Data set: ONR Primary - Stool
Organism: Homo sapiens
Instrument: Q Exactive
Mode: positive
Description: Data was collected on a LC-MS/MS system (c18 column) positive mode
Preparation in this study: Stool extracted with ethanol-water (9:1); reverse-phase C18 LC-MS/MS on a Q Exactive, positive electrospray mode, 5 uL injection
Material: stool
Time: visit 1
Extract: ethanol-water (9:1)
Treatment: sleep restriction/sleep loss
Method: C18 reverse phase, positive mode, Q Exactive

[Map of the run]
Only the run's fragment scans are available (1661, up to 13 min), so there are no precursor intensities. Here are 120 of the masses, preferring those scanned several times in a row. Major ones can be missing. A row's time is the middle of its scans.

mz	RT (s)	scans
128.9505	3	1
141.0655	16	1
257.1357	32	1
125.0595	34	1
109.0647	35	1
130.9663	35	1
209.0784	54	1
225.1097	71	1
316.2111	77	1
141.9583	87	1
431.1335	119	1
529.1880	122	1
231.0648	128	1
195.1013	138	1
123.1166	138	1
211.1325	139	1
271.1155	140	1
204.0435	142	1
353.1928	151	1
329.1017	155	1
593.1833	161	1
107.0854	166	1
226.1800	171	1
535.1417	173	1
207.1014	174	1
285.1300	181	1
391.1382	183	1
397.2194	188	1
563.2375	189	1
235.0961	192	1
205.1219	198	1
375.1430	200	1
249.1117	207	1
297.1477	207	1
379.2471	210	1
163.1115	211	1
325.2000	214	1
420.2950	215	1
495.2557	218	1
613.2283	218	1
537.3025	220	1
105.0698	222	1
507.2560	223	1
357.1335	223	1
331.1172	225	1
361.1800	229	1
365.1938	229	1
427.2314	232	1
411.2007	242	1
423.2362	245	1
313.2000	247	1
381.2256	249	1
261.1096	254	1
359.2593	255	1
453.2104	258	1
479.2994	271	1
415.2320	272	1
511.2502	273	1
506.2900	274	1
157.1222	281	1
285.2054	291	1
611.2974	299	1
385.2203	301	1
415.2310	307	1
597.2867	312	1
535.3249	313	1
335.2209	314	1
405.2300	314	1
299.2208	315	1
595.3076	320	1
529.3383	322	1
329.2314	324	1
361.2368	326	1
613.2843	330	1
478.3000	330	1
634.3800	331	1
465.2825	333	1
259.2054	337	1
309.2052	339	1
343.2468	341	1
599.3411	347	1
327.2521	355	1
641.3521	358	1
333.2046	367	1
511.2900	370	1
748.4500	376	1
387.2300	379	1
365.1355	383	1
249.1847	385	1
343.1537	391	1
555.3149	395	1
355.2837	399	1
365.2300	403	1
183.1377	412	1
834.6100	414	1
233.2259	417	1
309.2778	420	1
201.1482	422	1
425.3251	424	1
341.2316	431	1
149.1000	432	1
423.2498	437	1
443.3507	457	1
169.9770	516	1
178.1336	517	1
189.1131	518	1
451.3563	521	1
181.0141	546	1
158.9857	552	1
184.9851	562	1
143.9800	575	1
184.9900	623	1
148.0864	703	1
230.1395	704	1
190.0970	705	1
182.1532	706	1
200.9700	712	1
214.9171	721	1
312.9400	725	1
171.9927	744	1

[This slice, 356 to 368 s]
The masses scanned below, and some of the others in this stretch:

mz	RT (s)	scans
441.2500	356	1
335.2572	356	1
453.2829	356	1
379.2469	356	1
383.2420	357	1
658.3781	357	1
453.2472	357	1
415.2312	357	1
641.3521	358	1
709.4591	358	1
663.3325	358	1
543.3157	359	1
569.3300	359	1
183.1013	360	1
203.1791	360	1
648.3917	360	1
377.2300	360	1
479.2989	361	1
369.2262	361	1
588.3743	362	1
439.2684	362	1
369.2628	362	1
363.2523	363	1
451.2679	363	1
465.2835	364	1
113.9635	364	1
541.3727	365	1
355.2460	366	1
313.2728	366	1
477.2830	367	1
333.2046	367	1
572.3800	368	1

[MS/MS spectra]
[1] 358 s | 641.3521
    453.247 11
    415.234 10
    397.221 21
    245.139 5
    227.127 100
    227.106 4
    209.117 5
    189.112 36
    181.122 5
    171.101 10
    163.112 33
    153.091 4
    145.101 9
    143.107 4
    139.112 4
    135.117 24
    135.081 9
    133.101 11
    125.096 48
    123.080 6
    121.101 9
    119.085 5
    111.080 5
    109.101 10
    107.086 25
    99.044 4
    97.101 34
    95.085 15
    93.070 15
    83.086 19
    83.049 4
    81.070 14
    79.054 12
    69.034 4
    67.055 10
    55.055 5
Tentative composition C31H54NaO12+. Another ion of the same compound would help confirm this. (p = 0.77).
Peaks: 397.221: C21H33O7+ | 245.139: C12H21O5+ | 227.127: C12H19O4+ | 209.117: C12H17O3+ | 189.112: C9H17O4+ | 181.122: C11H17O2+ | 171.101: C9H15O3+ | 163.112: C11H15O+ | 153.091: C9H13O2+ | 145.101: C11H13+ | 143.107: C8H15O2+ | 135.117: C10H15+ | 119.085: C9H11+ | 111.080: C7H11O+ | 109.101: C8H13+ | 107.086: C8H11+ | 99.044: C5H7O2+ | 97.101: C7H13+ | 95.085: C7H11+ | 93.070: C7H9+ | 83.086: C6H11+ | 83.049: C5H7O+ | 81.070: C6H9+ | 79.054: C6H7+ | 67.055: C5H7+ | 55.055: C4H7+

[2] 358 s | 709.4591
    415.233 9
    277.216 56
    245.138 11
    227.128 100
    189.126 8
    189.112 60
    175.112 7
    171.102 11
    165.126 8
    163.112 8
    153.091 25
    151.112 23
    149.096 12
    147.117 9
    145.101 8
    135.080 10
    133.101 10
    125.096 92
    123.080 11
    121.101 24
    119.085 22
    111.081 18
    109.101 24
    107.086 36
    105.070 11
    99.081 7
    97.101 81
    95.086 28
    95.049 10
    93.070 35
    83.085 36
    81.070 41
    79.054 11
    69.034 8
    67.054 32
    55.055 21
Low-mass fragments fit 171.102 C9H15O3+, 163.112 C11H15O+, 153.091 C9H13O2+, 151.112 C10H15O+, 149.096 C10H13O+, 147.117 C11H15+, 145.101 C11H13+, 119.085 C9H11+, 111.081 C7H11O+, 109.101 C8H13+, 107.086 C8H11+, 105.070 C8H9+, 99.081 C6H11O+, 97.101 C7H13+, 95.086 C7H11+, 95.049 C6H7O+, 93.070 C7H9+, 83.085 C6H11+, 81.070 C6H9+, 79.054 C6H7+, 69.034 C4H5O+, 67.054 C5H7+. Formula: undetermined. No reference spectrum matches.

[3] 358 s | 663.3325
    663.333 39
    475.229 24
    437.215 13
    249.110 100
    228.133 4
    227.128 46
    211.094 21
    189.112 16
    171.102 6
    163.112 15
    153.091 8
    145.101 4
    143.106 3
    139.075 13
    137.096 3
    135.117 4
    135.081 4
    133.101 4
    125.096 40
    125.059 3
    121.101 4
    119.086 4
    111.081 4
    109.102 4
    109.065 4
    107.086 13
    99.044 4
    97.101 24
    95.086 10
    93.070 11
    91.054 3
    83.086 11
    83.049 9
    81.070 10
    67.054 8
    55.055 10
Tentative composition C33H52NaO12+. Another ion of the same compound would help confirm this. (p = 0.69).
Peaks: 663.333: C33H52NaO12+ precursor | 475.229: C24H36NaO8+ | 437.215: C21H34NaO8+ | 249.110: C12H18NaO4+ | 227.128: C12H19O4+ | 211.094: C9H16NaO4+ | 189.112: C9H17O4+ | 171.102: C9H15O3+ | 163.112: C11H15O+ | 153.091: C9H13O2+ | 139.075: C8H11O2+ | 109.102: C8H13+ | 107.086: C8H11+ | 99.044: C5H7O2+ | 97.101: C7H13+ | 95.086: C7H11+ | 93.070: C7H9+ | 83.086: C6H11+ | 83.049: C5H7O+ | 81.070: C6H9+ | 67.054: C5H7+ | 55.055: C4H7+

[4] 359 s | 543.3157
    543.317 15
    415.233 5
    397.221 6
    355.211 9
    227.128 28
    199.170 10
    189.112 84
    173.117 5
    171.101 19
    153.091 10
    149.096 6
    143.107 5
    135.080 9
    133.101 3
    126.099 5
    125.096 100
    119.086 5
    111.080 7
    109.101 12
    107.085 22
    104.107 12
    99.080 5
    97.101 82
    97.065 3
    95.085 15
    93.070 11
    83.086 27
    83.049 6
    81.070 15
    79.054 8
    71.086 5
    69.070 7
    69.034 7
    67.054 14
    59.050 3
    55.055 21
Low-mass fragments fit 171.101 C9H15O3+, 153.091 C9H13O2+, 149.096 C10H13O+, 119.086 C9H11+, 111.080 C7H11O+, 109.101 C8H13+, 107.085 C8H11+, 104.107 C5H14NO+, 99.080 C6H11O+, 97.101 C7H13+, 95.085 C7H11+, 93.070 C7H9+, 83.086 C6H11+, 83.049 C5H7O+, 81.070 C6H9+, 79.054 C6H7+, 71.086 C5H11+, 69.070 C5H9+, 69.034 C4H5O+, 67.054 C5H7+. Formula: undetermined. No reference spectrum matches.

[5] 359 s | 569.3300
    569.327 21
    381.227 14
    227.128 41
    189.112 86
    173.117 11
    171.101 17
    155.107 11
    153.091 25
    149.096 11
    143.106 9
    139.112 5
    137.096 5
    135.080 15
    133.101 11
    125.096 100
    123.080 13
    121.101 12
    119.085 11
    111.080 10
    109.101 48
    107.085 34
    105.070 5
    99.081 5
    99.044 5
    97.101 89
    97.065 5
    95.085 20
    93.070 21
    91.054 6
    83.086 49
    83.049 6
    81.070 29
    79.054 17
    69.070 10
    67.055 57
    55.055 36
Low-mass fragments fit 173.117 C9H17O3+, 171.101 C9H15O3+, 155.107 C9H15O2+, 153.091 C9H13O2+, 149.096 C10H13O+, 143.106 C8H15O2+, 137.096 C9H13O+, 119.085 C9H11+, 111.080 C7H11O+, 109.101 C8H13+, 107.085 C8H11+, 99.044 C5H7O2+, 97.101 C7H13+, 95.085 C7H11+, 93.070 C7H9+, 91.054 C7H7+, 83.086 C6H11+, 83.049 C5H7O+, 81.070 C6H9+, 79.054 C6H7+, 69.070 C5H9+, 67.055 C5H7+, 55.055 C4H7+. Ranked ion formulas (unconfirmed): C30H49O10+ 0.43. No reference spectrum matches.

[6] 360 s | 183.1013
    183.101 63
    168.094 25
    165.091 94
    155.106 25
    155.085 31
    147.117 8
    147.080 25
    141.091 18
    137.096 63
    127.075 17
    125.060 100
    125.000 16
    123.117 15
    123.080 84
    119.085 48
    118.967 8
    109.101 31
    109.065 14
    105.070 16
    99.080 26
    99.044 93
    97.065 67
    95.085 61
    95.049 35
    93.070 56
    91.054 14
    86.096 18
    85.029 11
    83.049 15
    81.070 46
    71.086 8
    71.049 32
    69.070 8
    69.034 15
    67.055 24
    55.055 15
Precursor loses H2O to 165.091, CH2O2 to 137.096, CH2O2 + H2O to 119.085, C2H2O3 to 109.101. Low-mass fragments fit 165.091 C10H13O2+, 155.106 C9H15O2+, 141.091 C8H13O2+, 137.096 C9H13O+, 127.075 C7H11O2+, 125.060 C7H9O2+, 123.117 C9H15+, 119.085 C9H11+, 109.101 C8H13+, 109.065 C7H9O+, 105.070 C8H9+, 99.080 C6H11O+, 99.044 C5H7O2+, 97.065 C6H9O+, 95.085 C7H11+, 95.049 C6H7O+, 93.070 C7H9+, 91.054 C7H7+, 85.029 C4H5O2+, 83.049 C5H7O+, 81.070 C6H9+, 71.086 C5H11+, 71.049 C4H7O+, 69.070 C5H9+, 69.034 C4H5O+, 67.055 C5H7+, 55.055 C4H7+. Formula: undetermined. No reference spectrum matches.

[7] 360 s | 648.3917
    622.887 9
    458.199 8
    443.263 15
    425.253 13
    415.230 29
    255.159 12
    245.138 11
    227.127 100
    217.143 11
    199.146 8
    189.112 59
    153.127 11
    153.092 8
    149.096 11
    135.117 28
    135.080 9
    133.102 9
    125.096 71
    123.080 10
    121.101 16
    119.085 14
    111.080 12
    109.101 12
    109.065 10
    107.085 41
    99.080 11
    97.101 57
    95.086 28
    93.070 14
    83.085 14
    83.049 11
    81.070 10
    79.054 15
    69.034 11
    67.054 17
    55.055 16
Tentative composition C32H58NO12+.
Peaks: 443.263: C23H39O8+ | 425.253: C23H37O7+ | 255.159: C14H23O4+ | 245.138: C12H21O5+ | 227.127: C12H19O4+ | 217.143: C11H21O4+ | 189.112: C9H17O4+ | 153.127: C10H17O+ | 153.092: C9H13O2+ | 149.096: C10H13O+ | 135.117: C10H15+ | 119.085: C9H11+ | 111.080: C7H11O+ | 109.101: C8H13+ | 109.065: C7H9O+ | 107.085: C8H11+ | 99.080: C6H11O+ | 97.101: C7H13+ | 95.086: C7H11+ | 93.070: C7H9+ | 83.085: C6H11+ | 83.049: C5H7O+ | 81.070: C6H9+ | 79.054: C6H7+ | 69.034: C4H5O+ | 67.054: C5H7+ | 55.055: C4H7+

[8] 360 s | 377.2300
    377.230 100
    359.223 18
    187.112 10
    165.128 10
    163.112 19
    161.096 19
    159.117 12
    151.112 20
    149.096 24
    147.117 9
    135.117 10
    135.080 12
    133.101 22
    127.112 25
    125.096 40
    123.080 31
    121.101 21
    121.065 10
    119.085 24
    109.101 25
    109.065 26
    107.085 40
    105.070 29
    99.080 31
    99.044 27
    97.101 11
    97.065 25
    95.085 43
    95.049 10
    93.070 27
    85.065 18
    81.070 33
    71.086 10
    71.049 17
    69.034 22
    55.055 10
Low-mass fragments fit 165.128 C11H17O+, 163.112 C11H15O+, 159.117 C12H15+, 151.112 C10H15O+, 149.096 C10H13O+, 147.117 C11H15+, 135.117 C10H15+, 127.112 C8H15O+, 121.065 C8H9O+, 119.085 C9H11+, 109.101 C8H13+, 109.065 C7H9O+, 107.085 C8H11+, 105.070 C8H9+, 99.080 C6H11O+, 99.044 C5H7O2+, 97.101 C7H13+, 97.065 C6H9O+, 95.085 C7H11+, 95.049 C6H7O+, 93.070 C7H9+, 85.065 C5H9O+, 81.070 C6H9+, 71.086 C5H11+, 71.049 C4H7O+, 69.034 C4H5O+. Ranked ion formulas (unconfirmed): C20H34NaO5+ 0.13. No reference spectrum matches.

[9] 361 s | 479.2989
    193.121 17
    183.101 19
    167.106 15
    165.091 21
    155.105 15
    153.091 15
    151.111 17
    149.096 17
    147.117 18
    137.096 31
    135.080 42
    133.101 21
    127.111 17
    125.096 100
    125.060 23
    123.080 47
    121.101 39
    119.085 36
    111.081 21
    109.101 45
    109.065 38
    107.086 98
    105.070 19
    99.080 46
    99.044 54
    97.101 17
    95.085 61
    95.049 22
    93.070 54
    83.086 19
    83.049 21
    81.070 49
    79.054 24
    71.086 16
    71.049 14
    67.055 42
Ranked ion formulas (unconfirmed): C27H43O7+ 0.76. If C27H43O7+: fragment formulas: 183.101 C10H15O3+, 167.106 C10H15O2+, 165.091 C10H13O2+, 153.091 C9H13O2+, 151.111 C10H15O+, 149.096 C10H13O+, 147.117 C11H15+, 137.096 C9H13O+, 127.111 C8H15O+, 125.060 C7H9O2+, 119.085 C9H11+, 111.081 C7H11O+, 109.101 C8H13+, 109.065 C7H9O+, 107.086 C8H11+, 105.070 C8H9+, 99.080 C6H11O+, 99.044 C5H7O2+, 97.101 C7H13+, 95.085 C7H11+, 95.049 C6H7O+, 93.070 C7H9+, 83.086 C6H11+, 83.049 C5H7O+, 81.070 C6H9+, 79.054 C6H7+, 71.086 C5H11+, 71.049 C4H7O+, 67.055 C5H7+. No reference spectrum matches. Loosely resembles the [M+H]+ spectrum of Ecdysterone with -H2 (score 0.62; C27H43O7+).

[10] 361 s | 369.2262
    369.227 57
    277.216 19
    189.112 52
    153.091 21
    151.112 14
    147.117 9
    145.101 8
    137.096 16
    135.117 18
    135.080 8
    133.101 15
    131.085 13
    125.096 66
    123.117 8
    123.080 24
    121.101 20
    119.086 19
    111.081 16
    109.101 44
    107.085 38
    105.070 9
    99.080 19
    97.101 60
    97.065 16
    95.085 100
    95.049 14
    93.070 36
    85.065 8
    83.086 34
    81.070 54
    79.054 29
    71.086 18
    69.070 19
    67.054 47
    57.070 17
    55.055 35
Tentative composition C20H33O6+. This scan alone may not settle the call. (p = 0.74).
Peaks: 369.227: C20H33O6+ precursor | 277.216: C18H29O2+ | 189.112: C9H17O4+ | 153.091: C9H13O2+ | 151.112: C10H15O+ | 147.117: C11H15+ | 145.101: C11H13+ | 137.096: C9H13O+ | 135.117: C10H15+ | 131.085: C10H11+ | 123.117: C9H15+ | 119.086: C9H11+ | 111.081: C7H11O+ | 109.101: C8H13+ | 107.085: C8H11+ | 105.070: C8H9+ | 99.080: C6H11O+ | 97.101: C7H13+ | 97.065: C6H9O+ | 95.085: C7H11+ | 95.049: C6H7O+ | 93.070: C7H9+ | 85.065: C5H9O+ | 83.086: C6H11+ | 81.070: C6H9+ | 79.054: C6H7+ | 71.086: C5H11+ | 69.070: C5H9+ | 67.054: C5H7+ | 57.070: C4H9+ | 55.055: C4H7+

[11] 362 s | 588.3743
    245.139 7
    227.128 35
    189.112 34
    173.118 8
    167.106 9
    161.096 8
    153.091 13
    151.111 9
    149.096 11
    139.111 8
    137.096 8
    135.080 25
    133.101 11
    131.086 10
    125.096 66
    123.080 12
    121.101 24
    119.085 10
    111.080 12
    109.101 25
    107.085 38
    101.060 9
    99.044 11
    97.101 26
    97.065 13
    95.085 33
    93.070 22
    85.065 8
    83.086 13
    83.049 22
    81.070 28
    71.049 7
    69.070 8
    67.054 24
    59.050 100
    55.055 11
Tentative composition C30H54NO10+. This scan alone may not settle the call. (p = 0.75).
Peaks: 245.139: C12H21O5+ | 227.128: C12H19O4+ | 189.112: C9H17O4+ | 173.118: C9H17O3+ | 167.106: C10H15O2+ | 161.096: C11H13O+ | 153.091: C9H13O2+ | 151.111: C10H15O+ | 149.096: C10H13O+ | 139.111: C9H15O+ | 137.096: C9H13O+ | 131.086: C10H11+ | 119.085: C9H11+ | 111.080: C7H11O+ | 109.101: C8H13+ | 107.085: C8H11+ | 101.060: C5H9O2+ | 99.044: C5H7O2+ | 97.101: C7H13+ | 97.065: C6H9O+ | 95.085: C7H11+ | 93.070: C7H9+ | 85.065: C5H9O+ | 83.086: C6H11+ | 83.049: C5H7O+ | 81.070: C6H9+ | 71.049: C4H7O+ | 69.070: C5H9+ | 67.054: C5H7+ | 59.050: C3H7O+ | 55.055: C4H7+

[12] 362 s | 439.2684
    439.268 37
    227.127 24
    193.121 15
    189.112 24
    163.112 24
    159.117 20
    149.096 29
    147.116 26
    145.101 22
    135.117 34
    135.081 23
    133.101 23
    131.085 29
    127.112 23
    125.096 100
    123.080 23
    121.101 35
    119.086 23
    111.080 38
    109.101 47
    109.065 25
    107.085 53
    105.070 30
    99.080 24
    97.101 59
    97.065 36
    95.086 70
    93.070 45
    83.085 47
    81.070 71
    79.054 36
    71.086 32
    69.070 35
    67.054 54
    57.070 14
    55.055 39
Tentative composition C24H39O7+. (p = 0.74).
Peaks: 439.268: C24H39O7+ precursor | 227.127: C12H19O4+ | 193.121: C12H17O2+ | 189.112: C9H17O4+ | 163.112: C11H15O+ | 159.117: C12H15+ | 149.096: C10H13O+ | 147.116: C11H15+ | 145.101: C11H13+ | 135.117: C10H15+ | 131.085: C10H11+ | 127.112: C8H15O+ | 119.086: C9H11+ | 111.080: C7H11O+ | 109.101: C8H13+ | 109.065: C7H9O+ | 107.085: C8H11+ | 105.070: C8H9+ | 99.080: C6H11O+ | 97.101: C7H13+ | 97.065: C6H9O+ | 95.086: C7H11+ | 93.070: C7H9+ | 83.085: C6H11+ | 81.070: C6H9+ | 79.054: C6H7+ | 71.086: C5H11+ | 69.070: C5H9+ | 67.054: C5H7+ | 57.070: C4H9+ | 55.055: C4H7+

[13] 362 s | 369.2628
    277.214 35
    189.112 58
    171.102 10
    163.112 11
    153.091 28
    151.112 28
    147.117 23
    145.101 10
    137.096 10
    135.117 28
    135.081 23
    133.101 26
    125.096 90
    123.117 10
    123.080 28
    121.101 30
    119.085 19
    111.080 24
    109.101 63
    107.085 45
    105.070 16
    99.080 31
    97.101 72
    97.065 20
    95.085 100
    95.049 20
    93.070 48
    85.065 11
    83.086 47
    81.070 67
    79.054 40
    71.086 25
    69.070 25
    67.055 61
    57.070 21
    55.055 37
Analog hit: 5-(4-acetyloxy-3-hydroxy-2,5,5,8a-tetramethyl-3,4,4a,6,7,8-hexahydronaphthalen-1-yl)-3-methylpentanoic acid | CC(=O)OC1C(O)C(C)=C(CCC(C)CC(=O)O)C2(C)CCCC(C)(C)C12 | [M+H]+ | delta -12.0000 | -C. So [M+H]+ of C21H36O5. The formula is firmer than the structure.
Peaks: 163.112: C11H15O+ | 151.112: C10H15O+ | 147.117: C11H15+ | 145.101: C11H13+ | 137.096: C9H13O+ | 135.117: C10H15+ | 123.117: C9H15+ | 119.085: C9H11+ | 111.080: C7H11O+ | 109.101: C8H13+ | 107.085: C8H11+ | 105.070: C8H9+ | 97.101: C7H13+ | 97.065: C6H9O+ | 95.085: C7H11+ | 95.049: C6H7O+ | 93.070: C7H9+ | 85.065: C5H9O+ | 83.086: C6H11+ | 81.070: C6H9+ | 79.054: C6H7+ | 71.086: C5H11+ | 69.070: C5H9+ | 67.055: C5H7+ | 57.070: C4H9+ | 55.055: C4H7+

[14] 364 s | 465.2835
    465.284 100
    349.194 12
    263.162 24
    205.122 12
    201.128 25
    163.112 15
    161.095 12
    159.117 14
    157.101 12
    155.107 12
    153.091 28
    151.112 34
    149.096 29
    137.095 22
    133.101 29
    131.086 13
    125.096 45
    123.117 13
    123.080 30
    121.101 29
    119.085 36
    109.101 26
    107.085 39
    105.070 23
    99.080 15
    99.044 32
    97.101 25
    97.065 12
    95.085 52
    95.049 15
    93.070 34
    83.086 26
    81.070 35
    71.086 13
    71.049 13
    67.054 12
Ranked ion formulas (unconfirmed): C26H41O7+ 0.87. If C26H41O7+: assigned product ions: 205.122 C13H17O2+, 201.128 C14H17O+, 163.112 C11H15O+, 161.095 C11H13O+, 159.117 C12H15+, 157.101 C12H13+, 155.107 C9H15O2+, 153.091 C9H13O2+, 151.112 C10H15O+, 149.096 C10H13O+, 137.095 C9H13O+, 131.086 C10H11+, 123.117 C9H15+, 119.085 C9H11+, 109.101 C8H13+, 107.085 C8H11+, 105.070 C8H9+, 99.080 C6H11O+, 99.044 C5H7O2+, 97.101 C7H13+, 97.065 C6H9O+, 95.085 C7H11+, 95.049 C6H7O+, 93.070 C7H9+, 83.086 C6H11+, 81.070 C6H9+, 71.086 C5H11+, 71.049 C4H7O+, 67.054 C5H7+. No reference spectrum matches.

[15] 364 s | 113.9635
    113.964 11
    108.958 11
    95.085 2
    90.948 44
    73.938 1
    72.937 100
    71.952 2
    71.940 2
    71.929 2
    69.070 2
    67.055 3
Probably not a sample metabolite as such: iron adduct ion, FeC2H4NO+. (p = 0.97)

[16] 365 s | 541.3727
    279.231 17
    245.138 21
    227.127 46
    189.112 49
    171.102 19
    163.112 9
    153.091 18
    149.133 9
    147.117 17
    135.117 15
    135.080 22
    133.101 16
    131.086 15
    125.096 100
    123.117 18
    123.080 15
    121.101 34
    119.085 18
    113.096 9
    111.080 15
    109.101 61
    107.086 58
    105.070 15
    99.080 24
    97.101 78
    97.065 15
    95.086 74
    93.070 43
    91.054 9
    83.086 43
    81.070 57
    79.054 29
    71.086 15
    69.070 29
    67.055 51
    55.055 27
Tentative composition C30H53O8+.
Peaks: 279.231: C18H31O2+ | 245.138: C12H21O5+ | 227.127: C12H19O4+ | 189.112: C9H17O4+ | 171.102: C9H15O3+ | 163.112: C11H15O+ | 153.091: C9H13O2+ | 149.133: C11H17+ | 147.117: C11H15+ | 135.117: C10H15+ | 131.086: C10H11+ | 123.117: C9H15+ | 119.085: C9H11+ | 113.096: C7H13O+ | 111.080: C7H11O+ | 109.101: C8H13+ | 107.086: C8H11+ | 105.070: C8H9+ | 99.080: C6H11O+ | 97.101: C7H13+ | 97.065: C6H9O+ | 95.086: C7H11+ | 93.070: C7H9+ | 91.054: C7H7+ | 83.086: C6H11+ | 81.070: C6H9+ | 79.054: C6H7+ | 71.086: C5H11+ | 69.070: C5H9+ | 67.055: C5H7+ | 55.055: C4H7+

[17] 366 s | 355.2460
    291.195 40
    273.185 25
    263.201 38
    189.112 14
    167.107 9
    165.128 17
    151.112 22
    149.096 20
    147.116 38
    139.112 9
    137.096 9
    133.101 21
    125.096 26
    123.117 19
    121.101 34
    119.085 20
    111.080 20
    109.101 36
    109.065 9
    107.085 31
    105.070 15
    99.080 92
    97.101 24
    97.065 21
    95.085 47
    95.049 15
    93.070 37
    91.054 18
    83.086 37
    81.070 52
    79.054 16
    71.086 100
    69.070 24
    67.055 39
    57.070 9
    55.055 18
Likely formula C20H34O5 ([M+H]+, ion C20H35O5+). (p = 0.84).
Peaks: 291.195: C18H27O3+ | 273.185: C18H25O2+ | 263.201: C17H27O2+ | 189.112: C9H17O4+ | 167.107: C10H15O2+ | 165.128: C11H17O+ | 151.112: C10H15O+ | 149.096: C10H13O+ | 147.116: C11H15+ | 139.112: C9H15O+ | 137.096: C9H13O+ | 123.117: C9H15+ | 119.085: C9H11+ | 111.080: C7H11O+ | 109.101: C8H13+ | 109.065: C7H9O+ | 107.085: C8H11+ | 105.070: C8H9+ | 99.080: C6H11O+ | 97.101: C7H13+ | 97.065: C6H9O+ | 95.085: C7H11+ | 95.049: C6H7O+ | 93.070: C7H9+ | 91.054: C7H7+ | 83.086: C6H11+ | 81.070: C6H9+ | 79.054: C6H7+ | 71.086: C5H11+ | 69.070: C5H9+ | 67.055: C5H7+ | 57.070: C4H9+ | 55.055: C4H7+

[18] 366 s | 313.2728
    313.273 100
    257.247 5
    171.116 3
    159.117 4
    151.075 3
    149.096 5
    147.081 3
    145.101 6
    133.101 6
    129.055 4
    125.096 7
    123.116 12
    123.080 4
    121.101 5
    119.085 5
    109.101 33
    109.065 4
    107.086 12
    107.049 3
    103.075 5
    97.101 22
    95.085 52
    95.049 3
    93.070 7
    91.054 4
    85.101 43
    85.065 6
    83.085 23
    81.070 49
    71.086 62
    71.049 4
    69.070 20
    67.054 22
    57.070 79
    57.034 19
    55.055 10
Likely the lipid MG 16:0 (C19H38O4, [M+H-H2O]+). (p = 0.82).
Peaks: 313.273: C19H37O3+ precursor | 257.247: C16H33O2+ | 159.117: C12H15+ | 149.096: C10H13O+ | 145.101: C11H13+ | 129.055: C6H9O3+ | 123.116: C9H15+ | 119.085: C9H11+ | 109.101: C8H13+ | 109.065: C7H9O+ | 107.086: C8H11+ | 107.049: C7H7O+ | 103.075: C5H11O2+ | 97.101: C7H13+ | 95.085: C7H11+ | 93.070: C7H9+ | 91.054: C7H7+ | 85.101: C6H13+ | 85.065: C5H9O+ | 83.085: C6H11+ | 81.070: C6H9+ | 71.086: C5H11+ | 71.049: C4H7O+ | 69.070: C5H9+ | 67.054: C5H7+ | 57.070: C4H9+ | 57.034: C3H5O+ | 55.055: C4H7+

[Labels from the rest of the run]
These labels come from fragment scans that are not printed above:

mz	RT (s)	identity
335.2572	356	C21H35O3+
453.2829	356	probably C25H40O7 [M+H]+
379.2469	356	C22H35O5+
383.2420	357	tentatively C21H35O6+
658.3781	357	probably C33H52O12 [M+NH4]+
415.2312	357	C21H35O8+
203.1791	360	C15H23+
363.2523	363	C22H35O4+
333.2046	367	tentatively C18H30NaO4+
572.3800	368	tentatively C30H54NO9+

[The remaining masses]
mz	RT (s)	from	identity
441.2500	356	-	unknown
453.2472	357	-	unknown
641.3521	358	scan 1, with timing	tentatively C31H54NaO12+, though it may just be [M+H]+ of the molecule that gives 658.3781 (C33H52O12)
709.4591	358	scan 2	unknown
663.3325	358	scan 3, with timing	probably [M+Na]+ of the molecule that gives 658.3781 (C33H52O12)
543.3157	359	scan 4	unknown
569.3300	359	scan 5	unknown
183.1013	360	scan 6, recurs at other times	unknown (perhaps background, or a peak's tail)
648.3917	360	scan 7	tentatively C32H58NO12+
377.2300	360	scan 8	unknown
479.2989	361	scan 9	unknown
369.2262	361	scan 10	tentatively C20H33O6+
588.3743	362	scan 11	tentatively C30H54NO10+
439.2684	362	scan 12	tentatively C24H39O7+
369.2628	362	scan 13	probably C21H36O5 [M+H]+
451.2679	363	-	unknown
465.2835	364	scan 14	unknown
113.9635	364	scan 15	probably an iron adduct ion
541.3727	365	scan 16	tentatively C30H53O8+
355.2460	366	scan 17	probably C20H34O5 [M+H]+
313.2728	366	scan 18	likely MG 16:0, C19H38O4 [M+H-H2O]+
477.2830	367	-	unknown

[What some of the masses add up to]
- At 357 s, 2 masses probably come from one molecule, C33H52O12: 658.3781 [M+NH4]+ and 663.3325 [M+Na]+.